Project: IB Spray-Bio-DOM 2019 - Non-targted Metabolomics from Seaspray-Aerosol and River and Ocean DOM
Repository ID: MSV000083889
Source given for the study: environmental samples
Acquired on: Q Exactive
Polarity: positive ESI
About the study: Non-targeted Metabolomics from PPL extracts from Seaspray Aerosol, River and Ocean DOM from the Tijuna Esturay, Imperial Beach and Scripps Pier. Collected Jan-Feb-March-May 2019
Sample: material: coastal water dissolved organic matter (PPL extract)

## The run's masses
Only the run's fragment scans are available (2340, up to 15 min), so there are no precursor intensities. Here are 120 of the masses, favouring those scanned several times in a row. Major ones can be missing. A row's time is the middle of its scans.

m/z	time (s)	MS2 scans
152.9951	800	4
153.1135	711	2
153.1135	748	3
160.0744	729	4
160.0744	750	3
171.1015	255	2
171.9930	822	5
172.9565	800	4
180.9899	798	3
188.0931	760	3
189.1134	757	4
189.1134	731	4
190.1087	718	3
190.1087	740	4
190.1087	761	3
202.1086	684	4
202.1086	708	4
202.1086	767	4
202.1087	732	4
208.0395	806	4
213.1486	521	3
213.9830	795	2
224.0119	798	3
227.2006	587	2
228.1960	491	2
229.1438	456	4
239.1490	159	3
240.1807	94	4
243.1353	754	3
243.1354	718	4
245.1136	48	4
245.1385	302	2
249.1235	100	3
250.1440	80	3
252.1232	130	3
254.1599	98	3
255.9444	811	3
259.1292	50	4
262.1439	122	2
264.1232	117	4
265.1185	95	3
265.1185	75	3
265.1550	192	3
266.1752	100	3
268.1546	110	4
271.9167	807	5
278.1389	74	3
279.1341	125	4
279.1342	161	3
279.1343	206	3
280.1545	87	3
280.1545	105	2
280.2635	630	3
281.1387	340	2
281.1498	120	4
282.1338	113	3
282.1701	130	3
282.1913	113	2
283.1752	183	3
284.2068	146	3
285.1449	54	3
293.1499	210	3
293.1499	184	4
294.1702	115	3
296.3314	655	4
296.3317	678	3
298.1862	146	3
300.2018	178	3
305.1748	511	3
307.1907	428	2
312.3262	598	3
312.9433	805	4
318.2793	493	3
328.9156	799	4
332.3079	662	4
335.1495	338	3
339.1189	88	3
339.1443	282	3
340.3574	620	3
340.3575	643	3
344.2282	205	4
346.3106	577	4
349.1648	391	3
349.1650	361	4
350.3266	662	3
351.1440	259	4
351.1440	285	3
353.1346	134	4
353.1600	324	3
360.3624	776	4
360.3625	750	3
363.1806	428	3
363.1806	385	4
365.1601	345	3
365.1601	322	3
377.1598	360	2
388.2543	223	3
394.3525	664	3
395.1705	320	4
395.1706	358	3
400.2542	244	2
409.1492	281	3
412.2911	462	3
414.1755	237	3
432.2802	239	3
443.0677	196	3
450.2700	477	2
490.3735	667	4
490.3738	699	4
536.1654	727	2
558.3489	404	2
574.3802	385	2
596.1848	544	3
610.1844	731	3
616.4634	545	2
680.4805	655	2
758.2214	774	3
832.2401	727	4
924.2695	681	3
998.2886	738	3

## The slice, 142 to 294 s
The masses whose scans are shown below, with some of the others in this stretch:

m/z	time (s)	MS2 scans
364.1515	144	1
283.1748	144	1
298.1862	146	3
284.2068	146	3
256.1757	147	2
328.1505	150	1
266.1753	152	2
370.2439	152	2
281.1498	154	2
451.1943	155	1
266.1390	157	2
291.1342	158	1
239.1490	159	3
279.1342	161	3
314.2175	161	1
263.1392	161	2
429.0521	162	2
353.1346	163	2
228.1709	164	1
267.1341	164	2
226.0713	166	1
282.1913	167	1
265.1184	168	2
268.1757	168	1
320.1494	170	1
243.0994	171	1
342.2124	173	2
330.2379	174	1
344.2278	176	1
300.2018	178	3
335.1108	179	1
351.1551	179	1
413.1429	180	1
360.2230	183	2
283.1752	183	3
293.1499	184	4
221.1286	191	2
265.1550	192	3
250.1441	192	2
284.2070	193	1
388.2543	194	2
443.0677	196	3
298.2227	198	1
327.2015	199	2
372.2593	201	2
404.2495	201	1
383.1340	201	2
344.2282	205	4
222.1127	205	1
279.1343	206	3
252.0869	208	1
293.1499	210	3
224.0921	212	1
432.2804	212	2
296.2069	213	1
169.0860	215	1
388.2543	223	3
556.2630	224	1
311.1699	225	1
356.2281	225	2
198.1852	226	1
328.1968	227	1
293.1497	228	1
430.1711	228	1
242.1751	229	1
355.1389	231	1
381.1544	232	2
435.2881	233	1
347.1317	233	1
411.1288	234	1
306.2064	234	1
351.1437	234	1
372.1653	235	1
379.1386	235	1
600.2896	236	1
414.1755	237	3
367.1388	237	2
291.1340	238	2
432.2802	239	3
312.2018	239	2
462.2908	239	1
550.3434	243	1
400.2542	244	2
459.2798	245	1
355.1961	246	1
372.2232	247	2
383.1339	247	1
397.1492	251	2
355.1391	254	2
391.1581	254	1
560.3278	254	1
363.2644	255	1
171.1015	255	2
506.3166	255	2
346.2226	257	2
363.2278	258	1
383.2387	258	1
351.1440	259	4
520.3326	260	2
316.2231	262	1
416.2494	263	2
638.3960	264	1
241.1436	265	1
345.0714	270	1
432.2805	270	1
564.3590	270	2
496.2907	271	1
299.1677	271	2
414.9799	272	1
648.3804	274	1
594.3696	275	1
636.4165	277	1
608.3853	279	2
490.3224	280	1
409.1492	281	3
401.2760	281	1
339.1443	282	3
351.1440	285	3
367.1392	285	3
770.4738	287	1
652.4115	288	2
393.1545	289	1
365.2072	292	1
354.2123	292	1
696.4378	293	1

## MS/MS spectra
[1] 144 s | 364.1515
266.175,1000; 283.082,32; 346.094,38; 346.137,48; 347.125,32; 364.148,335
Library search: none. Tentative formulas, best first: C15H27NO7P+ 0.18. Losses from the precursor: H3PO4 to 266.175.

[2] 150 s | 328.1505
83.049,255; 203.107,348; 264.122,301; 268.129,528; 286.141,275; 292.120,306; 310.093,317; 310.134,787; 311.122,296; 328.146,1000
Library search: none. No formula scored well. Losses from the precursor: C2H2O to 286.141, C2H4O2 to 268.129. By mass alone: 83.049 C5H7O+.

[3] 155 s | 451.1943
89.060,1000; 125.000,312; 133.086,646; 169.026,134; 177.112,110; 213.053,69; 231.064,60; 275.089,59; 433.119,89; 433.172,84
Likely formula C16H35O12P ([M+H]+, ion C16H36O12P+). This scan alone may not settle the call. (p = 0.87).
Possible structures for C16H35O12P [M+H]+ (probability): O=P(O)(O)OCCOCCOCCOCCOCCOCCOCCOCCO (in silico) (8%) | O=P(O)(OCCOCCOCCOCCO)OCCOCCOCCOCCO (in silico) (5%) | other (87%)
Assigned peaks: 89.060 = C4H9O2+ | 125.000 = C2H6O4P+ | 133.086 = C6H13O3+ | 169.026 = C4H10O5P+ | 177.112 = C8H17O4+ | 213.053 = C6H14O6P+ | 231.064 = C6H16O7P+ | 275.089 = C8H20O8P+ (C8H16O4 lost)

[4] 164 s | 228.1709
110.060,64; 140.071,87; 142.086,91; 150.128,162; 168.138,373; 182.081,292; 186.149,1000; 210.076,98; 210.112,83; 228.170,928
Best ion formula, uncertain: C11H22N3O2+. (p = 0.80).
Assigned peaks: 110.060 = C6H8NO+ (C5H14N2O lost) | 140.071 = C7H10NO2+ (C4H12N2 lost) | 142.086 = C7H12NO2+ (C4H10N2 lost) | 150.128 = C10H16N+ (CH6N2O2 lost) | 168.138 = C10H18NO+ (CH4N2O lost) | 186.149 = C10H20NO2+ (CH2N2 lost) | 228.170 = C11H22N3O2+ (precursor)

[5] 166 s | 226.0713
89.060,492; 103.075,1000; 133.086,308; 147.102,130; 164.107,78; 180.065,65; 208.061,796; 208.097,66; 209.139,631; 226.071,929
Likely formula C10H11NO5 ([M+H]+, ion C10H12NO5+).

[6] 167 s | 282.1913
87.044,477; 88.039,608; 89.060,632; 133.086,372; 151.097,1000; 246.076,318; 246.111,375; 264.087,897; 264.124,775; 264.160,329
Ion formula C12H28NO6+; adduct and structure open. This scan alone may not settle the call.

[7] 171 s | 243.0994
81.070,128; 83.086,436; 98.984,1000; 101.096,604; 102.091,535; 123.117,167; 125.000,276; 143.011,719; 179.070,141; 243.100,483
[M+H]+ of C8H19O6P; best candidate, uncertain: 2-butoxyethyl 2-hydroxyethyl hydrogen phosphate, CCCCOCCOP(=O)(O)OCCO. (p = 0.60). Class: Organic phosphoric acids and derivatives.
Possible structures for C8H19O6P [M+H]+ (probability): 2-butoxyethyl 2-hydroxyethyl hydrogen phosphate, CCCCOCCOP(=O)(O)OCCO (60%) | other (40%)
Assigned peaks: 81.070 = C6H9+ | 83.086 = C6H11+ | 98.984 = H4O4P+ (C8H16O2 lost) | 101.096 = C6H13O+ (C2H7O5P lost) | 125.000 = C2H6O4P+ (C6H14O2 lost) | 143.011 = C2H8O5P+ (C6H12O lost) | 243.100 = C8H20O6P+ (precursor)

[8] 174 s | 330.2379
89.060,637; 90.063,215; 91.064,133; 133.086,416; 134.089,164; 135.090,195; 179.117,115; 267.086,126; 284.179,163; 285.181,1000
Best ion formula, uncertain: C16H32N3O4+. This scan alone may not settle the call. (p = 0.56).
Possible structures for C16H31N3O4 [M+H]+ (probability): CCCCC(CN(O)C=O)C(=O)NC(C(=O)N(C)C)C(C)(C)C (21%) | other (79%)
Assigned peaks: 179.117 = C10H15N2O+ | 285.181 = C14H25N2O4+ (C2H7N lost)

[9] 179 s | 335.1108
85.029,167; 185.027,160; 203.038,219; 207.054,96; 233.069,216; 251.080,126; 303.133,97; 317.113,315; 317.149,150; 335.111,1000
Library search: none. No formula scored well. By mass alone: 85.029 C4H5O2+.

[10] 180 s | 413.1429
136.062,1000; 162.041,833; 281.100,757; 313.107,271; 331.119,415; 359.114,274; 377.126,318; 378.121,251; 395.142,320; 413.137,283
[M+H]+ of C15H20N6O8; probably N6-Threonylcarbamoyladenosine, CC(O)C(NC(=O)Nc1ncnc2c1ncn2C1OC(CO)C(O)C1O)C(=O)O or a near isomer. (p = 0.87).
Possible structures for C15H20N6O8 [M+H]+ (probability): N6-Threonylcarbamoyladenosine, CC(O)C(NC(=O)Nc1ncnc2c1ncn2C1OC(CO)C(O)C1O)C(=O)O (46%) | CC(O)C(NC(=O)Nc1ncnc2nc[nH]c12)C(=O)OC1OC(CO)C(O)C1O (3%) | other (51%)
Assigned peaks: 136.062 = C5H6N5+ | 162.041 = C6H4N5O+ | 281.100 = C10H13N6O4+ (C5H8O4 lost) | 413.137 = C15H21N6O8+ (precursor)

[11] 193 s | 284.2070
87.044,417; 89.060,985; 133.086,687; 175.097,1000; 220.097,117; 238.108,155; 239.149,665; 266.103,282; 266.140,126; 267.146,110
Likely formula C12H26O6 ([M+NH4]+, ion C12H30NO6+). (p = 0.87). Class: Organooxygen compounds.
Possible structures for C12H26O6 [M+NH4]+ (probability): 3,6,9,12,15-Pentaoxaheptadecan-1-ol, CCOCCOCCOCCOCCOCCO (41%) | other (59%)
Assigned peaks: 87.044 = C4H7O2+ | 89.060 = C4H9O2+ | 133.086 = C6H13O3+ | 239.149 = C10H23O6+ (C2H7N lost)

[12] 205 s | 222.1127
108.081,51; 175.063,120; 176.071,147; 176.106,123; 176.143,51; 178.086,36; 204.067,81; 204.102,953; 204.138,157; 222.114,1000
Likely formula C12H15NO3 ([M+H]+, ion C12H16NO3+). (p = 0.88).
Assigned peaks: 108.081 = C7H10N+ (C5H6O3 lost) | 175.063 = C10H9NO2+• | 176.071 = C10H10NO2+ (C2H6O lost) | 176.106 = C11H14NO+ (CH2O2 lost) | 204.102 = C12H14NO2+ (H2O lost) | 222.114 = C12H16NO3+ (precursor)

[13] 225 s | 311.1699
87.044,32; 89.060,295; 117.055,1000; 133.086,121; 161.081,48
Ion formula C13H27O8+; adduct and structure open. (p = 1.00). Class: Carboxylic acids and derivatives.
Assigned peaks: 89.060 = C4H9O2+ | 117.055 = C5H9O3+ (C8H18O5 lost) | 133.086 = C6H13O3+ (C7H14O5 lost) | 161.081 = C7H13O4+ (C6H14O4 lost)

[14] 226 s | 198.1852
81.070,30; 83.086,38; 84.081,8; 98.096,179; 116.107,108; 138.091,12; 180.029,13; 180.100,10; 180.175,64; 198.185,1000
Likely formula C12H23NO ([M+H]+, ion C12H24NO+). (p = 0.98).
Possible structures for C12H23NO [M+H]+ (probability): 2-(cyclohexylamino)cyclohexan-1-ol, OC1CCCCC1NC1CCCCC1 (45%) | other (55%)
Assigned peaks: 81.070 = C6H9+ (C6H15NO lost) | 83.086 = C6H11+ (C6H13NO lost) | 84.081 = C5H10N+ (C7H14O lost) | 98.096 = C6H12N+ (C6H12O lost) | 116.107 = C6H14NO+ (C6H10 lost) | 180.175 = C12H22N+ (H2O lost) | 198.185 = C12H24NO+ (precursor)

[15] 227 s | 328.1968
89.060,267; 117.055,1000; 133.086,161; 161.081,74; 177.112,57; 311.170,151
Likely COC(=O)COCCOCCOCCOCCOCCO (C13H26O8, [M+NH4]+). (p = 0.73). Class: Carboxylic acids and derivatives.
Possible structures for C13H26O8 [M+NH4]+ (probability): COC(=O)COCCOCCOCCOCCOCCO (73%) | other (27%)
Assigned peaks: 89.060 = C4H9O2+ (piece *CCOCCO) | 117.055 = C5H9O3+ | 133.086 = C6H13O3+ (piece *CCOCCOCCO) | 161.081 = C7H13O4+ | 177.112 = C8H17O4+ (piece *CCOCCOCCOCCO) | 311.170 = C13H27O8+ (NH3 lost)

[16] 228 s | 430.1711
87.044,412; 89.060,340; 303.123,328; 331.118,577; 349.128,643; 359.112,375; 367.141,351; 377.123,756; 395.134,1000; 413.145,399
Ion formula C19H28NO10+; adduct and structure open. (p = 1.00).
Assigned peaks: 87.044 = C4H7O2+ | 89.060 = C4H9O2+ | 303.123 = C17H19O5+ | 331.118 = C18H19O6+ | 349.128 = C18H21O7+ | 359.112 = C19H19O7+ | 377.123 = C19H21O8+ (2 H2O + NH3 lost) | 395.134 = C19H23O9+ (H2O + NH3 lost) | 413.145 = C19H25O10+ (NH3 lost)

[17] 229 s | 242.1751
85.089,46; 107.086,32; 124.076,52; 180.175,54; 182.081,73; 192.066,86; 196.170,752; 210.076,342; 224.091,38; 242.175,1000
Ion formula C13H24NO3+; adduct and structure open. May be an in-source fragment. (p = 1.00).
Assigned peaks: 107.086 = C8H11+ (C5H13NO3 lost) | 124.076 = C7H10NO+ (C6H14O2 lost) | 180.175 = C12H22N+ (CH2O3 lost) | 196.170 = C12H22NO+ (CH2O2 lost) | 242.175 = C13H24NO3+ (precursor)

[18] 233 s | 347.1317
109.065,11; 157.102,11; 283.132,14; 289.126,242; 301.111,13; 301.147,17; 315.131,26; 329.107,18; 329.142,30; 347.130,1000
Reads as metal adduct ion. (p = 0.51)

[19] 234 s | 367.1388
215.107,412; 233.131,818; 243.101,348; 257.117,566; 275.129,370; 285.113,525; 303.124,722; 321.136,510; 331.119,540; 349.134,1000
Likely formula C18H22O8 ([M+H]+, ion C18H23O8+). (p = 0.92).
Assigned peaks: 215.107 = C14H15O2+ (C4H8O6 lost) | 243.101 = C15H15O3+ (C3H8O5 lost) | 257.117 = C16H17O3+ (C2H6O5 lost) | 275.129 = C16H19O4+ (C2H4O4 lost) | 285.113 = C17H17O4+ | 303.124 = C17H19O5+ (CH2O2 + H2O lost)

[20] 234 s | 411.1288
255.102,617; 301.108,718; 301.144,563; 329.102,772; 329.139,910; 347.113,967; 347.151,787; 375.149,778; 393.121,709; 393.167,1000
Best ion formula, uncertain: C19H23O10+. This scan alone may not settle the call. (p = 0.87).
Assigned peaks: 255.102 = C16H15O3+ (C3H8O7 lost) | 301.108 = C17H17O5+ (C2H6O5 lost) | 329.102 = C18H17O6+ | 347.113 = C18H19O7+ (CH2O2 + H2O lost)

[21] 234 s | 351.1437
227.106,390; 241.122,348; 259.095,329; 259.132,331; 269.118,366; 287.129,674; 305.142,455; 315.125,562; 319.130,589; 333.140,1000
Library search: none. No formula scored well.

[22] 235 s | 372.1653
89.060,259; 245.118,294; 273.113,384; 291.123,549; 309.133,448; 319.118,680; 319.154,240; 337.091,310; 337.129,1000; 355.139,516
Ion formula C17H26NO8+; adduct and structure open. (p = 1.00).
Assigned peaks: 89.060 = C4H9O2+ | 245.118 = C15H17O3+ | 273.113 = C16H17O4+ | 291.123 = C16H19O5+ | 309.133 = C16H21O6+ (CH5NO2 lost) | 319.118 = C17H19O6+ (2 H2O + NH3 lost) | 337.129 = C17H21O7+ (H2O + NH3 lost) | 355.139 = C17H23O8+ (NH3 lost)

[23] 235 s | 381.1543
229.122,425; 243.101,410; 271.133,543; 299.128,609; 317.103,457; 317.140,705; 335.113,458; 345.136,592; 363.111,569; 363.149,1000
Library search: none. No formula scored well. Losses from the precursor: C2H6O to 335.113.

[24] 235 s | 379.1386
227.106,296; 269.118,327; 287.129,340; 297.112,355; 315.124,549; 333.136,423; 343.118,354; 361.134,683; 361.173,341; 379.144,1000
Ion formula C19H23O8+; adduct and structure open. (p = 0.98).
Assigned peaks: 269.118 = C17H17O3+ (C2H6O5 lost) | 287.129 = C17H19O4+ (C2H4O4 lost) | 297.112 = C18H17O4+ | 343.118 = C19H19O6+ (2 H2O lost)

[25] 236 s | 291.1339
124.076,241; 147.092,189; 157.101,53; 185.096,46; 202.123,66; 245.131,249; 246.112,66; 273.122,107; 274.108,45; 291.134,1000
Likely formula C15H18N2O4 ([M+H]+, ion C15H19N2O4+). (p = 0.70).
Assigned peaks: 124.076 = C7H10NO+ (C8H9NO3 lost) | 147.092 = C9H11N2+ (C6H8O4 lost) | 157.101 = C12H13+ (C3H6N2O4 lost) | 185.096 = C13H13O+ (C2H6N2O3 lost) | 202.123 = C13H16NO+ (C2H3NO3 lost) | 246.112 = C14H16NO3+ (CH3NO lost) | 274.108 = C15H16NO4+ (NH3 lost) | 291.134 = C15H19N2O4+ (precursor)

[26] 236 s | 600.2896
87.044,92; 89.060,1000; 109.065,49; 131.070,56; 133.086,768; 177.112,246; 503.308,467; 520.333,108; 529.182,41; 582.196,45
[M+NH4]+ of C22H46O15S; best candidate, uncertain: O=S(=O)(O)OCCOCCOCCOCCOCCOCCOCCOCCOCCOCCOCCO. (p = 0.66).
Possible structures for C22H46O15S [M+NH4]+ (probability): O=S(=O)(O)OCCOCCOCCOCCOCCOCCOCCOCCOCCOCCOCCO (66%) | other (34%)
Assigned peaks: 87.044 = C4H7O2+ | 89.060 = C4H9O2+ | 109.065 = C7H9O+ | 131.070 = C6H11O3+ | 133.086 = C6H13O3+ | 177.112 = C8H17O4+ | 503.308 = C22H47O12+ (H3NO3S lost)

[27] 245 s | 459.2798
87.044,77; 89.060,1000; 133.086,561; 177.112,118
Ion formula C20H43O11+; adduct and structure open. (p = 0.99). Class: Organooxygen compounds.
Assigned peaks: 87.044 = C4H7O2+ | 89.060 = C4H9O2+ | 133.086 = C6H13O3+ | 177.112 = C8H17O4+

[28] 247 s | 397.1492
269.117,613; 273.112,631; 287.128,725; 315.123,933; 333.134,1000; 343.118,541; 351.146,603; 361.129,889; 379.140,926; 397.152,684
Ion formula C19H25O9+; adduct and structure open. (p = 1.00).
Assigned peaks: 269.117 = C17H17O3+ | 273.112 = C16H17O4+ (C3H8O5 lost) | 287.128 = C17H19O4+ (C2H6O5 lost) | 315.123 = C18H19O5+ | 333.134 = C18H21O6+ (CH2O2 + H2O lost) | 343.118 = C19H19O6+ (3 H2O lost) | 361.129 = C19H21O7+ (2 H2O lost) | 379.140 = C19H23O8+ (H2O lost) | 397.152 = C19H25O9+ (precursor)

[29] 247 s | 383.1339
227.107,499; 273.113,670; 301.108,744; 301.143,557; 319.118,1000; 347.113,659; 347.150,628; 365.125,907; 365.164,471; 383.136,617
Ion formula C18H23O9+; adduct and structure open. (p = 1.00).
Assigned peaks: 227.107 = C15H15O2+ (C3H8O7 lost) | 273.113 = C16H17O4+ (C2H6O5 lost) | 301.108 = C17H17O5+ | 319.118 = C17H19O6+ (CH2O2 + H2O lost) | 347.113 = C18H19O7+ (2 H2O lost) | 383.136 = C18H23O9+ (precursor)

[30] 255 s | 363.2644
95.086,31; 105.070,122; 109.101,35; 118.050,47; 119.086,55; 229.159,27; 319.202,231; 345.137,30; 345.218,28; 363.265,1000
Best ion formula, uncertain: C21H35N2O3+. (p = 0.78).
Assigned peaks: 95.086 = C7H11+ | 105.070 = C8H9+ | 109.101 = C8H13+ | 118.050 = C4H8NO3+ | 119.086 = C9H11+ | 229.159 = C16H21O+ (C5H14N2O2 lost) | 319.202 = C18H27N2O3+ (C3H8 lost) | 363.265 = C21H35N2O3+ (precursor)

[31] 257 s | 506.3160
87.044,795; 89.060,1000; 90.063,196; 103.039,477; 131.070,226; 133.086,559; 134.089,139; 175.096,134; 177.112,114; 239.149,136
Likely formula C21H44O12 ([M+NH4]+, ion C21H48NO12+). (p = 0.92). Class: Organooxygen compounds.
Assigned peaks: 87.044 = C4H7O2+ | 89.060 = C4H9O2+ | 103.039 = C4H7O3+ | 131.070 = C6H11O3+ | 133.086 = C6H13O3+ | 175.096 = C8H15O4+ | 177.112 = C8H17O4+ | 239.149 = C10H23O6+

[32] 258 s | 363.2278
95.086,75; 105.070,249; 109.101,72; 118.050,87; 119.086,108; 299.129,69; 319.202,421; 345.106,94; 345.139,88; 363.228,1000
Ion formula C20H31N2O4+; adduct and structure open. (p = 0.92).
Assigned peaks: 95.086 = C7H11+ | 105.070 = C8H9+ | 109.101 = C8H13+ | 118.050 = C4H8NO3+ | 119.086 = C9H11+ | 319.202 = C18H27N2O3+ (C2H4O lost) | 363.228 = C20H31N2O4+ (precursor)

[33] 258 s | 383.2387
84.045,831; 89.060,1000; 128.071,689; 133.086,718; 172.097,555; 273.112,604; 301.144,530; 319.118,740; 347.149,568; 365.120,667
Best ion formula, uncertain: C16H35N2O8+. This ion alone may not settle the call. Much of the strong signal is not assigned to this ion.

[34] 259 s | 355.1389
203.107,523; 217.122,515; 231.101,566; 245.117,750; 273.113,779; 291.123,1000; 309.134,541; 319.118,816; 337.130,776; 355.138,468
Likely formula C17H22O8 ([M+H]+, ion C17H23O8+). (p = 0.93).
Assigned peaks: 203.107 = C13H15O2+ (C4H8O6 lost) | 217.122 = C14H17O2+ (C3H6O6 lost) | 231.101 = C14H15O3+ (C3H8O5 lost) | 245.117 = C15H17O3+ (C2H6O5 lost) | 273.113 = C16H17O4+ | 291.123 = C16H19O5+ (CH2O2 + H2O lost) | 309.134 = C16H21O6+ (CH2O2 lost) | 319.118 = C17H19O6+ (2 H2O lost) | 355.138 = C17H23O8+ (precursor)

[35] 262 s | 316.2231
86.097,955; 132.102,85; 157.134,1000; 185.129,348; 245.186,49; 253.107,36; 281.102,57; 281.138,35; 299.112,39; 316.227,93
Likely formula C15H29N3O4 ([M+H]+, ion C15H30N3O4+). (p = 0.97).
Possible structures for C15H29N3O4 [M+H]+ (probability): Leu-Ala-Leu, CC(C)CC(N)C(=O)NC(C)C(=O)NC(CC(C)C)C(=O)O (13%) | other (87%)
Assigned peaks: 86.097 = C5H12N+ | 132.102 = C6H14NO2+ (C9H16N2O2 lost) | 157.134 = C8H17N2O+ (C7H13NO3 lost) | 185.129 = C9H17N2O2+ (C6H13NO2 lost) | 245.186 = C12H25N2O3+ (C3H5NO lost)

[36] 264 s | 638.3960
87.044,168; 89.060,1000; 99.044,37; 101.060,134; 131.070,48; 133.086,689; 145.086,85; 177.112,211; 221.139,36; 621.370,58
Likely formula C27H56O15 ([M+NH4]+, ion C27H60NO15+). (p = 0.96). Class: Glycerolipids.
Possible structures for C27H56O15 [M+NH4]+ (probability): OCCOCCOCCOCCOCCOCCOCCOCCOCCOCCOCCOCOCCOCCO (11%) | OCCOCCOCCOCCOCCOCCOCC(O)COCCOCCOCCOCCOCCOCCO (in silico) (10%) | other (79%)
Assigned peaks: 87.044 = C4H7O2+ | 89.060 = C4H9O2+ | 101.060 = C5H9O2+ | 131.070 = C6H11O3+ | 133.086 = C6H13O3+ | 145.086 = C7H13O3+ | 177.112 = C8H17O4+ | 621.370 = C27H57O15+ (NH3 lost)

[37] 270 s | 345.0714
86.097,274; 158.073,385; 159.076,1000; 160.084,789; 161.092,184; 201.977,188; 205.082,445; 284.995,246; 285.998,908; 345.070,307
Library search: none. Tentative formulas, best first: C16H13N2O7+ 0.45. Losses from the precursor: C3H9N to 285.998. By mass alone: 161.092 C6H13N2O3+, 159.076 C6H11N2O3+, 86.097 C5H12N+.

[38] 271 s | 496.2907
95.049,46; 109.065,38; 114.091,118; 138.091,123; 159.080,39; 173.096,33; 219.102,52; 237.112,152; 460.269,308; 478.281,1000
Ion formula C26H42NO8+; adduct and structure open. (p = 1.00).
Assigned peaks: 95.049 = C6H7O+ | 114.091 = C6H12NO+ | 138.091 = C8H12NO+ | 219.102 = C13H15O3+ | 237.112 = C13H17O4+ | 460.269 = C26H38NO6+ (2 H2O lost) | 478.281 = C26H40NO7+ (H2O lost)

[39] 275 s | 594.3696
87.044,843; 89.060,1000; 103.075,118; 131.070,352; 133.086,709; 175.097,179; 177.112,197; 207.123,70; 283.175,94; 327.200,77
Likely formula C25H52O14 ([M+NH4]+, ion C25H56NO14+). (p = 0.81).
Assigned peaks: 87.044 = C4H7O2+ | 89.060 = C4H9O2+ | 103.075 = C5H11O2+ | 131.070 = C6H11O3+ | 133.086 = C6H13O3+ | 175.097 = C8H15O4+ | 177.112 = C8H17O4+ | 207.123 = C9H19O5+ | 283.175 = C12H27O7+

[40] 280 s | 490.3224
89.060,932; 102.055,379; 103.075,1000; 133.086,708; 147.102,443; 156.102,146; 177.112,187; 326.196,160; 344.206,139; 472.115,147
Ion formula C21H48NO11+; adduct and structure open. (p = 1.00). Class: Organooxygen compounds.
Assigned peaks: 89.060 = C4H9O2+ | 103.075 = C5H11O2+ | 133.086 = C6H13O3+ | 147.102 = C7H15O3+ | 156.102 = C8H14NO2+ | 177.112 = C8H17O4+

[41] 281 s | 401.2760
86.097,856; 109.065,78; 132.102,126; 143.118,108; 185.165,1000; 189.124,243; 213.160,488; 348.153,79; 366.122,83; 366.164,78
Likely formula C19H36N4O5 ([M+H]+, ion C19H37N4O5+). (p = 0.94). Class: Polypeptides.
Assigned peaks: 86.097 = C5H12N+ | 109.065 = C7H9O+ | 132.102 = C6H14NO2+ | 143.118 = C7H15N2O+ | 185.165 = C10H21N2O+ | 189.124 = C8H17N2O3+ | 213.160 = C11H21N2O2+ (C8H16N2O3 lost)

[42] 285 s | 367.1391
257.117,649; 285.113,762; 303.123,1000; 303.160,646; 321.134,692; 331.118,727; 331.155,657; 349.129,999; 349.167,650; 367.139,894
Likely formula C18H22O8 ([M+H]+, ion C18H23O8+). (p = 0.89).
Assigned peaks: 257.117 = C16H17O3+ (C2H6O5 lost) | 285.113 = C17H17O4+ | 303.123 = C17H19O5+ (CH2O2 + H2O lost) | 321.134 = C17H21O6+ (CH2O2 lost) | 331.118 = C18H19O6+ (2 H2O lost) | 349.129 = C18H21O7+ (H2O lost) | 367.139 = C18H23O8+ (precursor)

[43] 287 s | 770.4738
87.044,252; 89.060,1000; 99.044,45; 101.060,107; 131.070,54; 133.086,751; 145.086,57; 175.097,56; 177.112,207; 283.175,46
Likely formula C33H68O18 ([M+NH4]+, ion C33H72NO18+). (p = 0.90).
Possible structures for C33H68O18 [M+NH4]+ (probability): OCCOCCOCCOCCOCCOCC(COCCOCCOCCOCCOCCO)OCCOCCOCCOCCOCCO (13%) | other (87%)
Assigned peaks: 87.044 = C4H7O2+ | 89.060 = C4H9O2+ | 99.044 = C5H7O2+ | 101.060 = C5H9O2+ | 131.070 = C6H11O3+ | 133.086 = C6H13O3+ | 145.086 = C7H13O3+ | 175.097 = C8H15O4+ | 177.112 = C8H17O4+ | 283.175 = C12H27O7+

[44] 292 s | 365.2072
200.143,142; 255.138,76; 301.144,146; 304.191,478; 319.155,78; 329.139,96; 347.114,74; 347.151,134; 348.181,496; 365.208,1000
Formula only (level 4): ion C19H29N2O5+; adduct uncertain.
Assigned peaks: 200.143 = C14H18N+ (C5H11NO5 lost) | 255.138 = C17H19O2+ | 301.144 = C18H21O4+ | 304.191 = C18H26NO3+ (CH3NO2 lost) | 319.155 = C18H23O5+ (CH6N2 lost) | 348.181 = C19H26NO5+ (NH3 lost) | 365.208 = C19H29N2O5+ (precursor)

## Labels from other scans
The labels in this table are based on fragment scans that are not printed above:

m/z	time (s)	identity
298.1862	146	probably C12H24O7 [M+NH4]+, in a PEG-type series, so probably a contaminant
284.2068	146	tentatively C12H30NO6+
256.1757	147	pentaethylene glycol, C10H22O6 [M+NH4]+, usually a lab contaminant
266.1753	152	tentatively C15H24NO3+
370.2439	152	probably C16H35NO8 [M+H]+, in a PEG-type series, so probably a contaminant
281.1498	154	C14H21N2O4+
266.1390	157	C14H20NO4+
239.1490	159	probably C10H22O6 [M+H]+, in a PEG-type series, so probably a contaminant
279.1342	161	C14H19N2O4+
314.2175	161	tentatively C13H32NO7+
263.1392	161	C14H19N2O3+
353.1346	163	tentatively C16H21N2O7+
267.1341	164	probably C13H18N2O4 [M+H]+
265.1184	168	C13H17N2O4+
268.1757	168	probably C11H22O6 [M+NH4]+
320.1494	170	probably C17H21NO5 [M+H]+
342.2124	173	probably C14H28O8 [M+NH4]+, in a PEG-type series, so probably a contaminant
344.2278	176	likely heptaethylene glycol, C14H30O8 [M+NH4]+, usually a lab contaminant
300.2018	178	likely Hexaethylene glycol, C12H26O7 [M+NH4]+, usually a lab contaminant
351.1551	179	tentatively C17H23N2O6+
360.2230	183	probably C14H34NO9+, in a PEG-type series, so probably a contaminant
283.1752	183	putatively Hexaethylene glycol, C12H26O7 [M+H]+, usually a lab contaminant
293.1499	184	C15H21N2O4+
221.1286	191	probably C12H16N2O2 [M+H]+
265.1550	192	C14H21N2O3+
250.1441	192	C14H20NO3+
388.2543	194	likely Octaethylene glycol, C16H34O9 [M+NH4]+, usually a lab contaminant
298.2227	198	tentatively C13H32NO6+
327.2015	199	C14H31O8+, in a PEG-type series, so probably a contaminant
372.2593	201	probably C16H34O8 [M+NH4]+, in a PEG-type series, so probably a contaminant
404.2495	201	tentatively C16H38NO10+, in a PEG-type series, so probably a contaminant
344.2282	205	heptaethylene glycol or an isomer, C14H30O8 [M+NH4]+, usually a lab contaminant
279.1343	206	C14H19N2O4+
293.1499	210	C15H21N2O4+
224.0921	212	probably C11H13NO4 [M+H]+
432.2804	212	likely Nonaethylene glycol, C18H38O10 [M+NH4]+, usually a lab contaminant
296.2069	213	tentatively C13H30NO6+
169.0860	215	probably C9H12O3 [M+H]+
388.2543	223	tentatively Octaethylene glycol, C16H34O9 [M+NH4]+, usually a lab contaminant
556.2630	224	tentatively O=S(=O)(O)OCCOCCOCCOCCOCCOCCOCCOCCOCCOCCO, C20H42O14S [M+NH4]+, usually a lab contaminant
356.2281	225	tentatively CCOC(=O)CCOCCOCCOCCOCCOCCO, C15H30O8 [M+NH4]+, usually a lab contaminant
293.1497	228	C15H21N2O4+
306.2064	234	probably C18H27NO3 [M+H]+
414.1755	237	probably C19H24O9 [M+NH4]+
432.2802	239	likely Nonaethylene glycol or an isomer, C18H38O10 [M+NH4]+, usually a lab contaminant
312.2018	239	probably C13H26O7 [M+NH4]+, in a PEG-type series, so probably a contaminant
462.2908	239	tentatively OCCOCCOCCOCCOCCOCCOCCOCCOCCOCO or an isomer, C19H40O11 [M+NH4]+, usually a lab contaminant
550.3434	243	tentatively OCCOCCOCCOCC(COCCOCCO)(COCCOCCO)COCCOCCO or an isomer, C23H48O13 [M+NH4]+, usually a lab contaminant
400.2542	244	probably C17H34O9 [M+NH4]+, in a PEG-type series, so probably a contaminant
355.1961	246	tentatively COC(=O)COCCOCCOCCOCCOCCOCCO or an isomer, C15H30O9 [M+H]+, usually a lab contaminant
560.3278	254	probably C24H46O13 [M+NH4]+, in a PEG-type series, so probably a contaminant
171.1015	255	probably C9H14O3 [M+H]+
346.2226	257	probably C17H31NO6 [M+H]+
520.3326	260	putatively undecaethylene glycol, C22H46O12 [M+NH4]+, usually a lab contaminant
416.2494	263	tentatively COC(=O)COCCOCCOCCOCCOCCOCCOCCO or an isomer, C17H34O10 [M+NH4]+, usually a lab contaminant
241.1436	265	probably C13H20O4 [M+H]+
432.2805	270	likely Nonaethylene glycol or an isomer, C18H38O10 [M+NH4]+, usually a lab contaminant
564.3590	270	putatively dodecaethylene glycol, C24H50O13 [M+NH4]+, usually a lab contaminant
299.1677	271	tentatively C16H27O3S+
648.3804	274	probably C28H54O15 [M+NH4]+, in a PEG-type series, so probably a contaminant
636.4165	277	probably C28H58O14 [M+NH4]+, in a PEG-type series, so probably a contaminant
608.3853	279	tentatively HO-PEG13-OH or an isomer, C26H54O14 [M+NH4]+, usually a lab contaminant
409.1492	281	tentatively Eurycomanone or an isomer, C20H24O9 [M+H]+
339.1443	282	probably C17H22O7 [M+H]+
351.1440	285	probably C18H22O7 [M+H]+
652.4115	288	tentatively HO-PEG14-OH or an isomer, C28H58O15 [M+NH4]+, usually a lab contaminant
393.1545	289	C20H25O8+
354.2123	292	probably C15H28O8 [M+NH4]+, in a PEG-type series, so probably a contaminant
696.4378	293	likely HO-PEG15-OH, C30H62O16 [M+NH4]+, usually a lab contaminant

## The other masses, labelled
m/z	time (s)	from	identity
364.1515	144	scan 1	unknown
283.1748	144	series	probably a PEG-type polymer or detergent, in a series with steps of C2H4O
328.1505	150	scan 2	unknown
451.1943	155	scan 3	probably C16H35O12P [M+H]+
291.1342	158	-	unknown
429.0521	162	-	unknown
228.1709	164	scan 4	tentatively C11H22N3O2+
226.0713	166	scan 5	probably C10H11NO5 [M+H]+
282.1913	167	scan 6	probably C12H28NO6+, in a PEG-type series, so probably a contaminant
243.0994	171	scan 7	tentatively 2-butoxyethyl 2-hydroxyethyl hydrogen phosphate, C8H19O6P [M+H]+, usually a lab contaminant
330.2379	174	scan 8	tentatively C16H32N3O4+
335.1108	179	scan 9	unknown
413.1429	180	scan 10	likely N6-Threonylcarbamoyladenosine or an isomer, C15H20N6O8 [M+H]+
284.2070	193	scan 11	probably C12H26O6 [M+NH4]+, in a PEG-type series, so probably a contaminant
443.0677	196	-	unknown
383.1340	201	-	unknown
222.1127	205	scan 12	probably C12H15NO3 [M+H]+
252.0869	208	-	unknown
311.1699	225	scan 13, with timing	probably [M+H]+ of the molecule that gives 328.1968 (likely COC(=O)COCCOCCOCCOCCOCCO), usually a lab contaminant
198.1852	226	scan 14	probably C12H23NO [M+H]+
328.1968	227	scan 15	likely COC(=O)COCCOCCOCCOCCOCCO, C13H26O8 [M+NH4]+, usually a lab contaminant
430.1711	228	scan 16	C19H28NO10+
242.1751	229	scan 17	C13H24NO3+
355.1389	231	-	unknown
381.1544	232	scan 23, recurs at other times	unknown (perhaps background, or a peak's tail)
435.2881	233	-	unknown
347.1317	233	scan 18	probably a metal adduct ion
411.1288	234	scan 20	tentatively C19H23O10+
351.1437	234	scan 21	unknown
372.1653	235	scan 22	C17H26NO8+
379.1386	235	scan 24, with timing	probably [M+H-H2O]+ of the molecule that gives 414.1755 (C19H24O9)
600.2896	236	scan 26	tentatively O=S(=O)(O)OCCOCCOCCOCCOCCOCCOCCOCCOCCOCCOCCO, C22H46O15S [M+NH4]+, usually a lab contaminant
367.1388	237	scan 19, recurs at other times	probably C18H22O8 [M+H]+ (perhaps background, or a peak's tail)
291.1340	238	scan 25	probably C15H18N2O4 [M+H]+
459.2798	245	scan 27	C20H43O11+, in a PEG-type series, so probably a contaminant
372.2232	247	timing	probably [M+NH4]+ of the molecule that gives 355.1961 (tentatively COC(=O)COCCOCCOCCOCCOCCOCCO or an isomer), usually a lab contaminant
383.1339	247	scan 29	C18H23O9+
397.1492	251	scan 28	C19H25O9+
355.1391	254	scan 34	probably C17H22O8 [M+H]+
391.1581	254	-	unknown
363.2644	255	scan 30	tentatively C21H35N2O3+
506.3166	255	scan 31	probably C21H44O12 [M+NH4]+, in a PEG-type series, so probably a contaminant
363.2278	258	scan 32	C20H31N2O4+
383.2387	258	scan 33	tentatively C16H35N2O8+ (the spectrum may be mixed)
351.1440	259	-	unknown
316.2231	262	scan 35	probably C15H29N3O4 [M+H]+
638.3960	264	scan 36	probably C27H56O15 [M+NH4]+, in a PEG-type series, so probably a contaminant
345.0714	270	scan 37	unknown
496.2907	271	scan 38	C26H42NO8+
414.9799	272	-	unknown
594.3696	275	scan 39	probably C25H52O14 [M+NH4]+, in a PEG-type series, so probably a contaminant
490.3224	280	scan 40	C21H48NO11+, in a PEG-type series, so probably a contaminant
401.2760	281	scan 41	probably C19H36N4O5 [M+H]+
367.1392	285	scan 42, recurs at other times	probably C18H22O8 [M+H]+ (perhaps background, or a peak's tail)
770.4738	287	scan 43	probably C33H68O18 [M+NH4]+, in a PEG-type series, so probably a contaminant
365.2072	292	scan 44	C19H29N2O5+

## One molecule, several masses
- At 227 s, 2 masses probably come from one molecule, likely COC(=O)COCCOCCOCCOCCOCCO (C13H26O8), usually a lab contaminant: 328.1968 [M+NH4]+ and 311.1699 [M+H]+.
- At 237 s, 2 masses probably come from one molecule, C19H24O9: 414.1755 [M+NH4]+ and 379.1386 [M+H-H2O]+.
- At 246 s, 2 masses probably come from one molecule, tentatively COC(=O)COCCOCCOCCOCCOCCOCCO or an isomer (C15H30O9), usually a lab contaminant: 355.1961 [M+H]+ and 372.2232 [M+NH4]+.